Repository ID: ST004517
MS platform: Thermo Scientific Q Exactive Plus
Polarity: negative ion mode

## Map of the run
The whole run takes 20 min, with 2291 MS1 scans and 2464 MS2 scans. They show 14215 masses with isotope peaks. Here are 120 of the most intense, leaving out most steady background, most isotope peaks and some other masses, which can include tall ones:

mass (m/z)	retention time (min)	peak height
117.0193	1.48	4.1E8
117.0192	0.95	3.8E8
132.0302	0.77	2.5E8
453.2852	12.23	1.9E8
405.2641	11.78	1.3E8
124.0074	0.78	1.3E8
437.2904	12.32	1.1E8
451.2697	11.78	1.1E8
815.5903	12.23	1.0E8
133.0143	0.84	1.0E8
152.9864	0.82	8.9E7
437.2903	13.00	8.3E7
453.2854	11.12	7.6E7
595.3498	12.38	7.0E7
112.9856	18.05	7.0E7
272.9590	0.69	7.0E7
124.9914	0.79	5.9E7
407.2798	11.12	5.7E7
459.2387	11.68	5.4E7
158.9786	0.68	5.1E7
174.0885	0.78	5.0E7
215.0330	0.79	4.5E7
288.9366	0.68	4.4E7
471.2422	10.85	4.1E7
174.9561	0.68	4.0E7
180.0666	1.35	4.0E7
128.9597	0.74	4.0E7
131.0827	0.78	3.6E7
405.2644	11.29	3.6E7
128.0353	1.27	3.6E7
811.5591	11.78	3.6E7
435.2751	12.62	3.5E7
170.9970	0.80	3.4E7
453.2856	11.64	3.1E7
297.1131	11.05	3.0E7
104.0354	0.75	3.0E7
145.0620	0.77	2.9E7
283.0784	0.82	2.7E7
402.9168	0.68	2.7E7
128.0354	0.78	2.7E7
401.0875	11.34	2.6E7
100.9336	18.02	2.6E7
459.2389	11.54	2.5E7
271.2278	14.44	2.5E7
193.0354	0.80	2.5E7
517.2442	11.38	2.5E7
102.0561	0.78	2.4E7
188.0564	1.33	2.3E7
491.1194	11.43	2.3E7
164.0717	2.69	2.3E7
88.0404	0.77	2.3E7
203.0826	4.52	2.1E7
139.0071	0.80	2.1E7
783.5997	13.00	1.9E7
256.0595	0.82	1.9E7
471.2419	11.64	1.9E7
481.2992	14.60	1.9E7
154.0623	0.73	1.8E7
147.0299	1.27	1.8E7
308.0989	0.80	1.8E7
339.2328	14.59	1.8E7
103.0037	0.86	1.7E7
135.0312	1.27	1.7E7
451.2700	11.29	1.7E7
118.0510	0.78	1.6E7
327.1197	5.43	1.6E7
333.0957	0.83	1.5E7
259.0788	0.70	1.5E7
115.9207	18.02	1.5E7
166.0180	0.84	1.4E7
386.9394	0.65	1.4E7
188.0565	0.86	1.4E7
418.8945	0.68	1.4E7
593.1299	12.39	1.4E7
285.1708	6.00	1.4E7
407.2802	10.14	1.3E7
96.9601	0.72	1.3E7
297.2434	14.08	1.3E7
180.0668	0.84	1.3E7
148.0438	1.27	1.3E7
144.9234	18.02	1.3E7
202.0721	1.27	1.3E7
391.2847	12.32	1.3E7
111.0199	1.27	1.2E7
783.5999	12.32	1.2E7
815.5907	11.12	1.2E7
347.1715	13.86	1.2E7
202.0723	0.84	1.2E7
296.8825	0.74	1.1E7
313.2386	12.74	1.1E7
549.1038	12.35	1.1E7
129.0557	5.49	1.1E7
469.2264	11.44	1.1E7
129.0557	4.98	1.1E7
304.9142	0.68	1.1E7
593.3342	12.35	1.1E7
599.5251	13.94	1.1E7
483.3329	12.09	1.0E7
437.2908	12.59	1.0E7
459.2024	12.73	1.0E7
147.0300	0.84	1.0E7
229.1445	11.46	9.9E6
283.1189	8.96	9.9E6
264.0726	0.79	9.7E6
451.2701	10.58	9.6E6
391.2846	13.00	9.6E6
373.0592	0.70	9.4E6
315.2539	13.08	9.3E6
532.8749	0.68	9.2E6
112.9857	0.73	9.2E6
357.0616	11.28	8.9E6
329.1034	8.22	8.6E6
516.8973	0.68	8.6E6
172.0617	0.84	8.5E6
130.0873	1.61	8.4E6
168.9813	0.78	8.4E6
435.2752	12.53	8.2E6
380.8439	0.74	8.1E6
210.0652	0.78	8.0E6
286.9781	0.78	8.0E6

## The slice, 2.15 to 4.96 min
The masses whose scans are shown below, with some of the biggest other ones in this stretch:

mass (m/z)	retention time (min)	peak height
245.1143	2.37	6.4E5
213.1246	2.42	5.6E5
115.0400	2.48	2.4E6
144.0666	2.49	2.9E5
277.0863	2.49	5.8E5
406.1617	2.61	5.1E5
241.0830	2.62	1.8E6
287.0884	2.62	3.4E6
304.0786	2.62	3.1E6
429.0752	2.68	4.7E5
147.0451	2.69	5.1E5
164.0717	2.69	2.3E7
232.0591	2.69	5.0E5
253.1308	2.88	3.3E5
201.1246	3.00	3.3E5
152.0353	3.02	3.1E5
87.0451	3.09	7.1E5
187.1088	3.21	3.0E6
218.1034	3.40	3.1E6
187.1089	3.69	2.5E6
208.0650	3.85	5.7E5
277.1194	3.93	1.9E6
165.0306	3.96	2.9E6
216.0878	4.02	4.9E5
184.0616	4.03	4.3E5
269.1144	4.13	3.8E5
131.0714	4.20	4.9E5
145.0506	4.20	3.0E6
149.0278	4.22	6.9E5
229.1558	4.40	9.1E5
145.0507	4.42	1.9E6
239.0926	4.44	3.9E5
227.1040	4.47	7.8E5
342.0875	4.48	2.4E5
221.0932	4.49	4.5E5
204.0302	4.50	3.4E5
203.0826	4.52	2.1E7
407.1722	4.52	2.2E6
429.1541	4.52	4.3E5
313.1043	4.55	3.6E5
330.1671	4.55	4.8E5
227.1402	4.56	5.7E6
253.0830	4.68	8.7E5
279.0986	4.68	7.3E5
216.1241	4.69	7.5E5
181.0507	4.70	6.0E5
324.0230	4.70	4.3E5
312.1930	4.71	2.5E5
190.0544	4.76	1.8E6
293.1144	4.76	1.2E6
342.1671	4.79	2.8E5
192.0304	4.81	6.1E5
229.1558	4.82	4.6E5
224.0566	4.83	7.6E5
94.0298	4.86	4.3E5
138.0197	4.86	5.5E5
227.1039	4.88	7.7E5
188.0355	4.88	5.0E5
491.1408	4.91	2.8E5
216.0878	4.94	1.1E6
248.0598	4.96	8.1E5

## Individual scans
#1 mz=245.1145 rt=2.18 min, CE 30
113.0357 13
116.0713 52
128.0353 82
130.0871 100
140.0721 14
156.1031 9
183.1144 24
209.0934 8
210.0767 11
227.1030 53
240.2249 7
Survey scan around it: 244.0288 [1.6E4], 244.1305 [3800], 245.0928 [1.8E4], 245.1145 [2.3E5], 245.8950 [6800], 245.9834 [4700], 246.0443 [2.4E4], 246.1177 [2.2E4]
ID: Likely formula C10H18N2O5 ([M-H]-, ion C10H17N2O5-). (p = 0.99).
Chance of each structure for C10H18N2O5 [M-H]-:
gamma-glutamylvaline, CC(C)C(NC(=O)CCC(N)C(=O)O)C(=O)O (36%)
2-amino-5-[[(1S)-1-carboxybutyl]amino]-5-oxopentanoic acid, CCCC(NC(=O)CCC(N)C(=O)O)C(=O)O (6%)
H-glu-val-oh, CC(C)C(NC(=O)C(N)CCC(=O)O)C(=O)O (4%)
other (54%)

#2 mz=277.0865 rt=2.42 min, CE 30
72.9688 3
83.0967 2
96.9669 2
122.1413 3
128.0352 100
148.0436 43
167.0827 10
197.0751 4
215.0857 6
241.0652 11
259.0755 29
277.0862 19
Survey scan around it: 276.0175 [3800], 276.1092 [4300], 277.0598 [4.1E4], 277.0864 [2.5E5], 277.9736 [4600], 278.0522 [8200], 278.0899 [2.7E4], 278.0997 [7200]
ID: Assigned ions: 148.0436 C5H10NO2S-, 128.0352 C5H6NO3-. gamma-Glutamylmethionine, C10H18N2O5S, [M-H]-, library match (level 2). SMILES CSCCC(N=C(O)CCC(N)C(=O)O)C(=O)O

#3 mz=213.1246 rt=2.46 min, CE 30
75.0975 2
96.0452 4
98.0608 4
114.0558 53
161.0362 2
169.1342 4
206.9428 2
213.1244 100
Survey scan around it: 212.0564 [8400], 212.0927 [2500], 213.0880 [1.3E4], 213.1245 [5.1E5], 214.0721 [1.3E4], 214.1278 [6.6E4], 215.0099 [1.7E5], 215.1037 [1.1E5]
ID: Likely formula C10H18N2O3 ([M-H]-, ion C10H17N2O3-). (p = 1.00).
Chance of each structure for C10H18N2O3 [M-H]-:
Valylproline, CC(C)C(N)C(=O)N1CCCC1C(=O)O (26%)
other (74%)

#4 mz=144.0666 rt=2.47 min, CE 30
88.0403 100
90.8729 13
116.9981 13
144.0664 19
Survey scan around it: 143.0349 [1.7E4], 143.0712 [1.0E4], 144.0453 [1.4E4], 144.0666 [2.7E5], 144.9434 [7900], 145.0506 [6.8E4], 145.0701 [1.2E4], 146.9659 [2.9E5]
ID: Likely formula C6H11NO3 ([M-H]-, ion C6H10NO3-). (p = 0.90)

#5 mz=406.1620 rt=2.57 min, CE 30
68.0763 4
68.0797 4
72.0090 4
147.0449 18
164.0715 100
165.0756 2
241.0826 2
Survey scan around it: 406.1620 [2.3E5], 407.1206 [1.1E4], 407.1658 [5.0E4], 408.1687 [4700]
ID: Fragment formulas: 164.0715 C9H10NO2-, 147.0449 C9H7O2-. Best formula C19H25N3O7 as [M-H]-; not identified further.

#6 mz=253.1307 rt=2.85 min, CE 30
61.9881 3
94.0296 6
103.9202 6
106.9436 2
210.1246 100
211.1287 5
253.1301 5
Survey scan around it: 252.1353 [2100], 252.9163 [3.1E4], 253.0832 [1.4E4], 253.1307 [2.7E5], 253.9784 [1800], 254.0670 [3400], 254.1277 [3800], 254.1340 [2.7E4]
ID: Likely formula C11H18N4O3 ([M-H]-, ion C11H17N4O3-). (p = 0.97).
Chance of each structure for C11H18N4O3 [M-H]-:
NC(=O)CN1CCC(NC(=O)C2CCCN2)C1=O (7%)
NC(=O)NCCCC1NC(=O)C2CCCN2C1=O (in silico) (3%)
other (90%)

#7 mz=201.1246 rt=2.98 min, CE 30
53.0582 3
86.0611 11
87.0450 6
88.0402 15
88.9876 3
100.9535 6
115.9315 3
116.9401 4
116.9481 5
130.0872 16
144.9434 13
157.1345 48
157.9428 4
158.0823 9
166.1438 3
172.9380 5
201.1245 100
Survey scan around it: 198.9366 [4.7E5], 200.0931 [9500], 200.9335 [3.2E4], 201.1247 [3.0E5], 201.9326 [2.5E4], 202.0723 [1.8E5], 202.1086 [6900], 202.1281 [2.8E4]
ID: Likely formula C9H18N2O3 ([M-H]-, ion C9H17N2O3-). (p = 0.98).
Chance of each structure for C9H18N2O3 [M-H]-:
Ala-Ile, CCC(C)C(NC(=O)C(C)N)C(=O)O (16%)
Ala-Leu, CC(C)CC(NC(=O)C(C)N)C(=O)O (13%)
other (71%)

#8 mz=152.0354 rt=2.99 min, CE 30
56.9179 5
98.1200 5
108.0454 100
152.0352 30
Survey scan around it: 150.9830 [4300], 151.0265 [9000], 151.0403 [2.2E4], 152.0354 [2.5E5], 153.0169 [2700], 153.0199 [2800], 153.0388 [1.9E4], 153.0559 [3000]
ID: Likely formula C7H7NO3 ([M-H]-, ion C7H6NO3-). (p = 0.97)

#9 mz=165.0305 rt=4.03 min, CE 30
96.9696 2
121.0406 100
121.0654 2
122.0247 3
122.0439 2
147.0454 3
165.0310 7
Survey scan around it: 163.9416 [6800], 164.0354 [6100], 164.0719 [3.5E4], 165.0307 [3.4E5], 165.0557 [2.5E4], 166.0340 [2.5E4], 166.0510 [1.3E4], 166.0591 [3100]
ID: Likely formula C7H6N2O3 ([M-H]-, ion C7H5N2O3-). (p = 0.99)

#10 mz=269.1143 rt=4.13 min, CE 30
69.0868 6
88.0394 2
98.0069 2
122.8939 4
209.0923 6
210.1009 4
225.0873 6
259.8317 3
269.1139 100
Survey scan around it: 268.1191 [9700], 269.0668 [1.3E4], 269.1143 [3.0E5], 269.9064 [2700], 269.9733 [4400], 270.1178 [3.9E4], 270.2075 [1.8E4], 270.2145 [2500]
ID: Composition C12H17N2O5-; not identified further. This scan alone may not settle the call. (p = 0.96)

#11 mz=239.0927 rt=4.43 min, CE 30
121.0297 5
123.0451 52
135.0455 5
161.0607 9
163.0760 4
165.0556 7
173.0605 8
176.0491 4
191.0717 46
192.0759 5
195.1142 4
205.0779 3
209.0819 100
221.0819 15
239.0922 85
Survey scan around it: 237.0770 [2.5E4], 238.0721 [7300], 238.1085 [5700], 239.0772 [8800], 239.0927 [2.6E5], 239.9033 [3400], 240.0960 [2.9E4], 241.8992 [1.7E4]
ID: Assigned product ions: 209.0819 C11H13O4-, 191.0717 C11H11O3-, 123.0451 C7H7O2-. Likely formula C12H16O5 ([M-H]-, ion C12H15O5-). (p = 0.99)

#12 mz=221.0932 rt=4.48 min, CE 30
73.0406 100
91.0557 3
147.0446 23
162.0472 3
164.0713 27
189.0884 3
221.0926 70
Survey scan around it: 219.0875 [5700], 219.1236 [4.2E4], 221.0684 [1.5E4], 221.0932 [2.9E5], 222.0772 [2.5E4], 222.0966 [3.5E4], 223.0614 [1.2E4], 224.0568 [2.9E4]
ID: Fragments: 164.0713 C9H10NO2-, 73.0406 C2H5N2O-. Composition C11H13N2O3-; not identified further. (p = 1.00)

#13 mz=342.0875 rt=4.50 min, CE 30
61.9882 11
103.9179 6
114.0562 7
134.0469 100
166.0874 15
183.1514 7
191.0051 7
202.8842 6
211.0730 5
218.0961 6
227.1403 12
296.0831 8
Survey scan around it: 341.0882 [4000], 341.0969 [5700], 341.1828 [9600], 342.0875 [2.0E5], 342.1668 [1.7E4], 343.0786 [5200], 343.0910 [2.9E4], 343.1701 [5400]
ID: Peaks explained: 166.0874 C9H12NO2-, 134.0469 C5H4N5-. Tentative composition C12H16N5O5S-. (p = 0.82)

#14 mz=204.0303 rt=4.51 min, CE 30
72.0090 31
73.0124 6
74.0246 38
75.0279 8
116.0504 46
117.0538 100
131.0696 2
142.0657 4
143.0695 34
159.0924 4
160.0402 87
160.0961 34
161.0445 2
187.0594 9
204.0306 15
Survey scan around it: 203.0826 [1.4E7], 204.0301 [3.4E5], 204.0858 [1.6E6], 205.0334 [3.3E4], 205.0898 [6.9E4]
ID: Fragment formulas: 160.0402 C9H6NO2-, 116.0504 C8H6N-. Likely formula C10H7NO4 ([M-H]-, ion C10H6NO4-). The spectrum may be mixed.

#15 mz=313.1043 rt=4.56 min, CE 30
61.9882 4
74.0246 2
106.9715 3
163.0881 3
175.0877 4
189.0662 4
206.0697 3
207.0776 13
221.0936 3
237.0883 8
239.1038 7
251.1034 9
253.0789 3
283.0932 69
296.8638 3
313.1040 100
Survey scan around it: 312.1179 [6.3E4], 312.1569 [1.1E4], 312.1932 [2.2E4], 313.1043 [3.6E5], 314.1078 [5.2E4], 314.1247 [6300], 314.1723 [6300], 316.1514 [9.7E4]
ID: Likely formula C13H18N2O7 ([M-H]-, ion C13H17N2O7-). (p = 0.94).
Chance of each structure for C13H18N2O7 [M-H]-:
COC1=C(NCC(=O)O)CC(=CO)C=C1NC(CO)C(=O)O (20%)
other (80%)

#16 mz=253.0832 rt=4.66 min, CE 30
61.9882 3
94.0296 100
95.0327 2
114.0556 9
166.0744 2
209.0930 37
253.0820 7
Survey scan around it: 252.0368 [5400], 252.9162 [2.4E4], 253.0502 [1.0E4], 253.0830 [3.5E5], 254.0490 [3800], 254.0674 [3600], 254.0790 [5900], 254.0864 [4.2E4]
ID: Peaks explained: 209.0930 C10H13N2O3-, 114.0556 C5H8NO2-, 94.0296 C5H4NO-. Likely formula C11H14N2O5 ([M-H]-, ion C11H13N2O5-). (p = 0.95)

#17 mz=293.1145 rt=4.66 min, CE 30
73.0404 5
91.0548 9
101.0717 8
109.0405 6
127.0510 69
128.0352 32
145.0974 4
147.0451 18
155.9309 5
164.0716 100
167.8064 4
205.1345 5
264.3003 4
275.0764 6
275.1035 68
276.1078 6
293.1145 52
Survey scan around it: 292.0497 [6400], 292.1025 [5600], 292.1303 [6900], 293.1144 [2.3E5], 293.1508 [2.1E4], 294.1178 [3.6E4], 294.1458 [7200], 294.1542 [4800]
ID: Composition C14H17N2O5-; not identified further. (p = 1.00) Class: Carboxylic acids and derivatives.

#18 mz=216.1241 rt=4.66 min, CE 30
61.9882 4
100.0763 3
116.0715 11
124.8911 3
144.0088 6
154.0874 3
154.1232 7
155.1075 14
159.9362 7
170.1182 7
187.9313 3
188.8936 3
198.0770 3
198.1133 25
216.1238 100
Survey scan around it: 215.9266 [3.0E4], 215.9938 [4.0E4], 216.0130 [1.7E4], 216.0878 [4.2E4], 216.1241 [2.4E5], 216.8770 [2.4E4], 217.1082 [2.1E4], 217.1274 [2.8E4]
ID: Composition C10H18NO4-; not identified further. (p = 1.00)

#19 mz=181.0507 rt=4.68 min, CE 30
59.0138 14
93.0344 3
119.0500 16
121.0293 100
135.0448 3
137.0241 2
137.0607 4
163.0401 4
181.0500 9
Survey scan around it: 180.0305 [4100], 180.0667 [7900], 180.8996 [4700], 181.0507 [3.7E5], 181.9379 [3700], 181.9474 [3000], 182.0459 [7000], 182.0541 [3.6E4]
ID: Composition C9H9O4-; not identified further. (p = 1.00)

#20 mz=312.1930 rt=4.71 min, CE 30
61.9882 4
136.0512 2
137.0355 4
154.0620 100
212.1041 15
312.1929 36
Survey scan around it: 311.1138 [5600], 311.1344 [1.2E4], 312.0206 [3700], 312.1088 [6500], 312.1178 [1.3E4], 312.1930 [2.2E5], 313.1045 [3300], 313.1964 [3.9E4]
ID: Likely formula C15H27N3O4 ([M-H]-, ion C15H26N3O4-). (p = 0.87).
Chance of each structure for C15H27N3O4 [M-H]-:
CCCCCC(O)C(CCO)n1cnc(CC(N)C(=O)O)c1 (in silico) (23%)
other (77%)

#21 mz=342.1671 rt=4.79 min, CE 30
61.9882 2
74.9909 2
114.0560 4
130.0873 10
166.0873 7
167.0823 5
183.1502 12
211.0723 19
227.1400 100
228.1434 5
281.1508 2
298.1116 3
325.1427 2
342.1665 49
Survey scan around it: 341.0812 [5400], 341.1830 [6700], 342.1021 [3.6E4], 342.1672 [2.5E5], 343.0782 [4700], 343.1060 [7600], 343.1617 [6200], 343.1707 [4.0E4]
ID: Assigned ions: 227.1400 C11H19N2O3-, 211.0723 C9H11N2O4-, 183.1502 C10H19N2O-. Likely formula C15H25N3O6 ([M-H]-, ion C15H24N3O6-). (p = 0.98).
Chance of each structure for C15H25N3O6 [M-H]-:
Asp-Pro-Ile, CCC(C)C(NC(=O)C1CCCN1C(=O)C(N)CC(=O)O)C(=O)O (8%)
Asp-Pro-Leu, CC(C)CC(NC(=O)C1CCCN1C(=O)C(N)CC(=O)O)C(=O)O (7%)
other (85%)

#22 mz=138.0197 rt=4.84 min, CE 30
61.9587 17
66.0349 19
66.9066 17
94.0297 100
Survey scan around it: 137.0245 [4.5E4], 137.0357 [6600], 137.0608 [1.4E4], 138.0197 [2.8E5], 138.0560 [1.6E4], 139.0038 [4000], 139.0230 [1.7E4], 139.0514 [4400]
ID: Fragment formulas: 94.0297 C5H4NO-, 66.0349 C4H4N-. Likely formula C6H5NO3 ([M-H]-, ion C6H4NO3-). (p = 0.98).
Chance of each structure for C6H5NO3 [M-H]-:
3-hydroxypicolinic acid, O=C(O)c1ncccc1O (36%)
2-oxo-1H-pyridine-3-carboxylic acid, O=C(O)c1ccc[nH]c1=O (3%)
6-hydroxynicotinate, O=C(O)c1ccc(=O)[nH]c1 (3%)
other (58%)

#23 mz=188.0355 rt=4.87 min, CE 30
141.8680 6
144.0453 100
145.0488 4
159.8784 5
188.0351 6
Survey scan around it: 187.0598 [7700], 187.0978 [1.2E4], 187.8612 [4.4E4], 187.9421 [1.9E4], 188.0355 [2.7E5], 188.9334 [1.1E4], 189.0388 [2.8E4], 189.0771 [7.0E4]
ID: Likely formula C10H7NO3 ([M-H]-, ion C10H6NO3-). (p = 0.98).
Chance of each structure for C10H7NO3 [M-H]-:
Kynurenic acid, O=C(O)c1cc(=O)c2ccccc2[nH]1 (17%)
other (83%)

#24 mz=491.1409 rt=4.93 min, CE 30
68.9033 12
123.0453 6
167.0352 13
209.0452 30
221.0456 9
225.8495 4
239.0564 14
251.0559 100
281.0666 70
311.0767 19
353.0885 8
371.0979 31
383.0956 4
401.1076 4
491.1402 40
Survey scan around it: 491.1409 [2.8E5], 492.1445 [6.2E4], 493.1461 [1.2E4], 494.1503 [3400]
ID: Peaks explained: 281.0666 C13H13O7-, 251.0559 C12H11O6-. Composition C20H27O14-; not identified further. (p = 1.00)

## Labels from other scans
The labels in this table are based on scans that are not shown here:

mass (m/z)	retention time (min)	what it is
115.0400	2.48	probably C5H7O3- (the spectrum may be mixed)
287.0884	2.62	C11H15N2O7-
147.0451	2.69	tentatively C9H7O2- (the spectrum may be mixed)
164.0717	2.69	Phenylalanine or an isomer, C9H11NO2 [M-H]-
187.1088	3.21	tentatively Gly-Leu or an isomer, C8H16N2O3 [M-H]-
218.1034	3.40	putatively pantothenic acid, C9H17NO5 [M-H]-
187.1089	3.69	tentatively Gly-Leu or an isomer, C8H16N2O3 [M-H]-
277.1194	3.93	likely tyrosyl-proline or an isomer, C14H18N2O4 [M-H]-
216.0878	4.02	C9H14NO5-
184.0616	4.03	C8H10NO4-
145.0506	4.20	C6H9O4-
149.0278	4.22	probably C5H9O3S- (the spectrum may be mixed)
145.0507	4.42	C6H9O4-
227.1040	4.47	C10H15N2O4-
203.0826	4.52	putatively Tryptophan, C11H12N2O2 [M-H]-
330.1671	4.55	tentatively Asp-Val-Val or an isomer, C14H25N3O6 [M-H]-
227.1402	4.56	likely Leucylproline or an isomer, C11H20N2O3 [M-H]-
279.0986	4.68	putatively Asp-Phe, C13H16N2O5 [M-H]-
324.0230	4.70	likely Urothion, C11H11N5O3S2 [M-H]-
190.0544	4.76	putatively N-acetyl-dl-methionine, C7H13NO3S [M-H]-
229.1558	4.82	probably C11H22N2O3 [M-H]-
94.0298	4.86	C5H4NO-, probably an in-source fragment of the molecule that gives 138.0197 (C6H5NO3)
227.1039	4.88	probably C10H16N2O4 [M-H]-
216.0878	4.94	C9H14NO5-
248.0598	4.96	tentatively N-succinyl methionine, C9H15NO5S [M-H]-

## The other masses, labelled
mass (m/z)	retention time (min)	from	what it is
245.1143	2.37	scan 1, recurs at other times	probably C10H18N2O5 [M-H]- (perhaps background, or a peak's tail)
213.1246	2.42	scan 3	probably C10H18N2O3 [M-H]-
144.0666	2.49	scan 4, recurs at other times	probably C6H11NO3 [M-H]- (perhaps background, or a peak's tail)
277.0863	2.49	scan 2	putatively gamma-Glutamylmethionine, C10H18N2O5S [M-H]-
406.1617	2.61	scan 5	probably C19H25N3O7 [M-H]-
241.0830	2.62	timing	probably [M-H]- of the molecule that gives 287.0884 (C10H14N2O5)
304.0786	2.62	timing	probably [M+NO3]- of the molecule that gives 287.0884 (C10H14N2O5)
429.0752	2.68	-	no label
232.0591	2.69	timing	probably [M-H+HCOONa]- of the molecule that gives 164.0717 (Phenylalanine or an isomer)
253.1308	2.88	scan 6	probably C11H18N4O3 [M-H]-
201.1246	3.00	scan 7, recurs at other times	probably C9H18N2O3 [M-H]- (perhaps background, or a peak's tail)
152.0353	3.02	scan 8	probably C7H7NO3 [M-H]-
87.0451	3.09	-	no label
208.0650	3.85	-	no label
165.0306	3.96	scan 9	probably C7H6N2O3 [M-H]-
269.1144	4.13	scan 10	probably C12H17N2O5-
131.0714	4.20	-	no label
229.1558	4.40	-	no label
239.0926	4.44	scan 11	probably C12H16O5 [M-H]-
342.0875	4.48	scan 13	tentatively C12H16N5O5S-
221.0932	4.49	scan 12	C11H13N2O3-
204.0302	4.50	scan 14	probably C10H7NO4 [M-H]- (the spectrum may be mixed)
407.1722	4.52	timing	probably [2M-H]- of the molecule that gives 203.0826 (putatively Tryptophan)
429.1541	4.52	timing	probably [2M+Na-2H]- of the molecule that gives 203.0826 (putatively Tryptophan)
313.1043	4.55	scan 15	probably C13H18N2O7 [M-H]-
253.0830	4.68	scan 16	probably C11H14N2O5 [M-H]-
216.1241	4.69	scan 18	C10H18NO4-
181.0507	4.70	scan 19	C9H9O4-
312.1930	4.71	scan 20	probably C15H27N3O4 [M-H]-
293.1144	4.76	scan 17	C14H17N2O5-
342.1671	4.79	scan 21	probably C15H25N3O6 [M-H]-
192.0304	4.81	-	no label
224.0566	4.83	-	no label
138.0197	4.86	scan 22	probably C6H5NO3 [M-H]-
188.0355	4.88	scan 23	probably C10H7NO3 [M-H]-
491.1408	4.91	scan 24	C20H27O14-

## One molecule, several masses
- At 2.62 min, 3 masses probably come from one molecule, C10H14N2O5: 287.0884 [M+HCOO]-, 241.0830 [M-H]- and 304.0786 [M+NO3]-.
- At 2.69 min, 2 masses probably come from one molecule, Phenylalanine or an isomer (C9H11NO2): 164.0717 [M-H]- and 232.0591 [M-H+HCOONa]-.
- At 4.52 min, 3 masses probably come from one molecule, putatively Tryptophan (C11H12N2O2): 203.0826 [M-H]-, 407.1722 [2M-H]- and 429.1541 [2M+Na-2H]-.
- At 4.86 min, 2 masses probably come from one molecule, C6H5NO3: 138.0197 [M-H]- and 94.0298 fragment.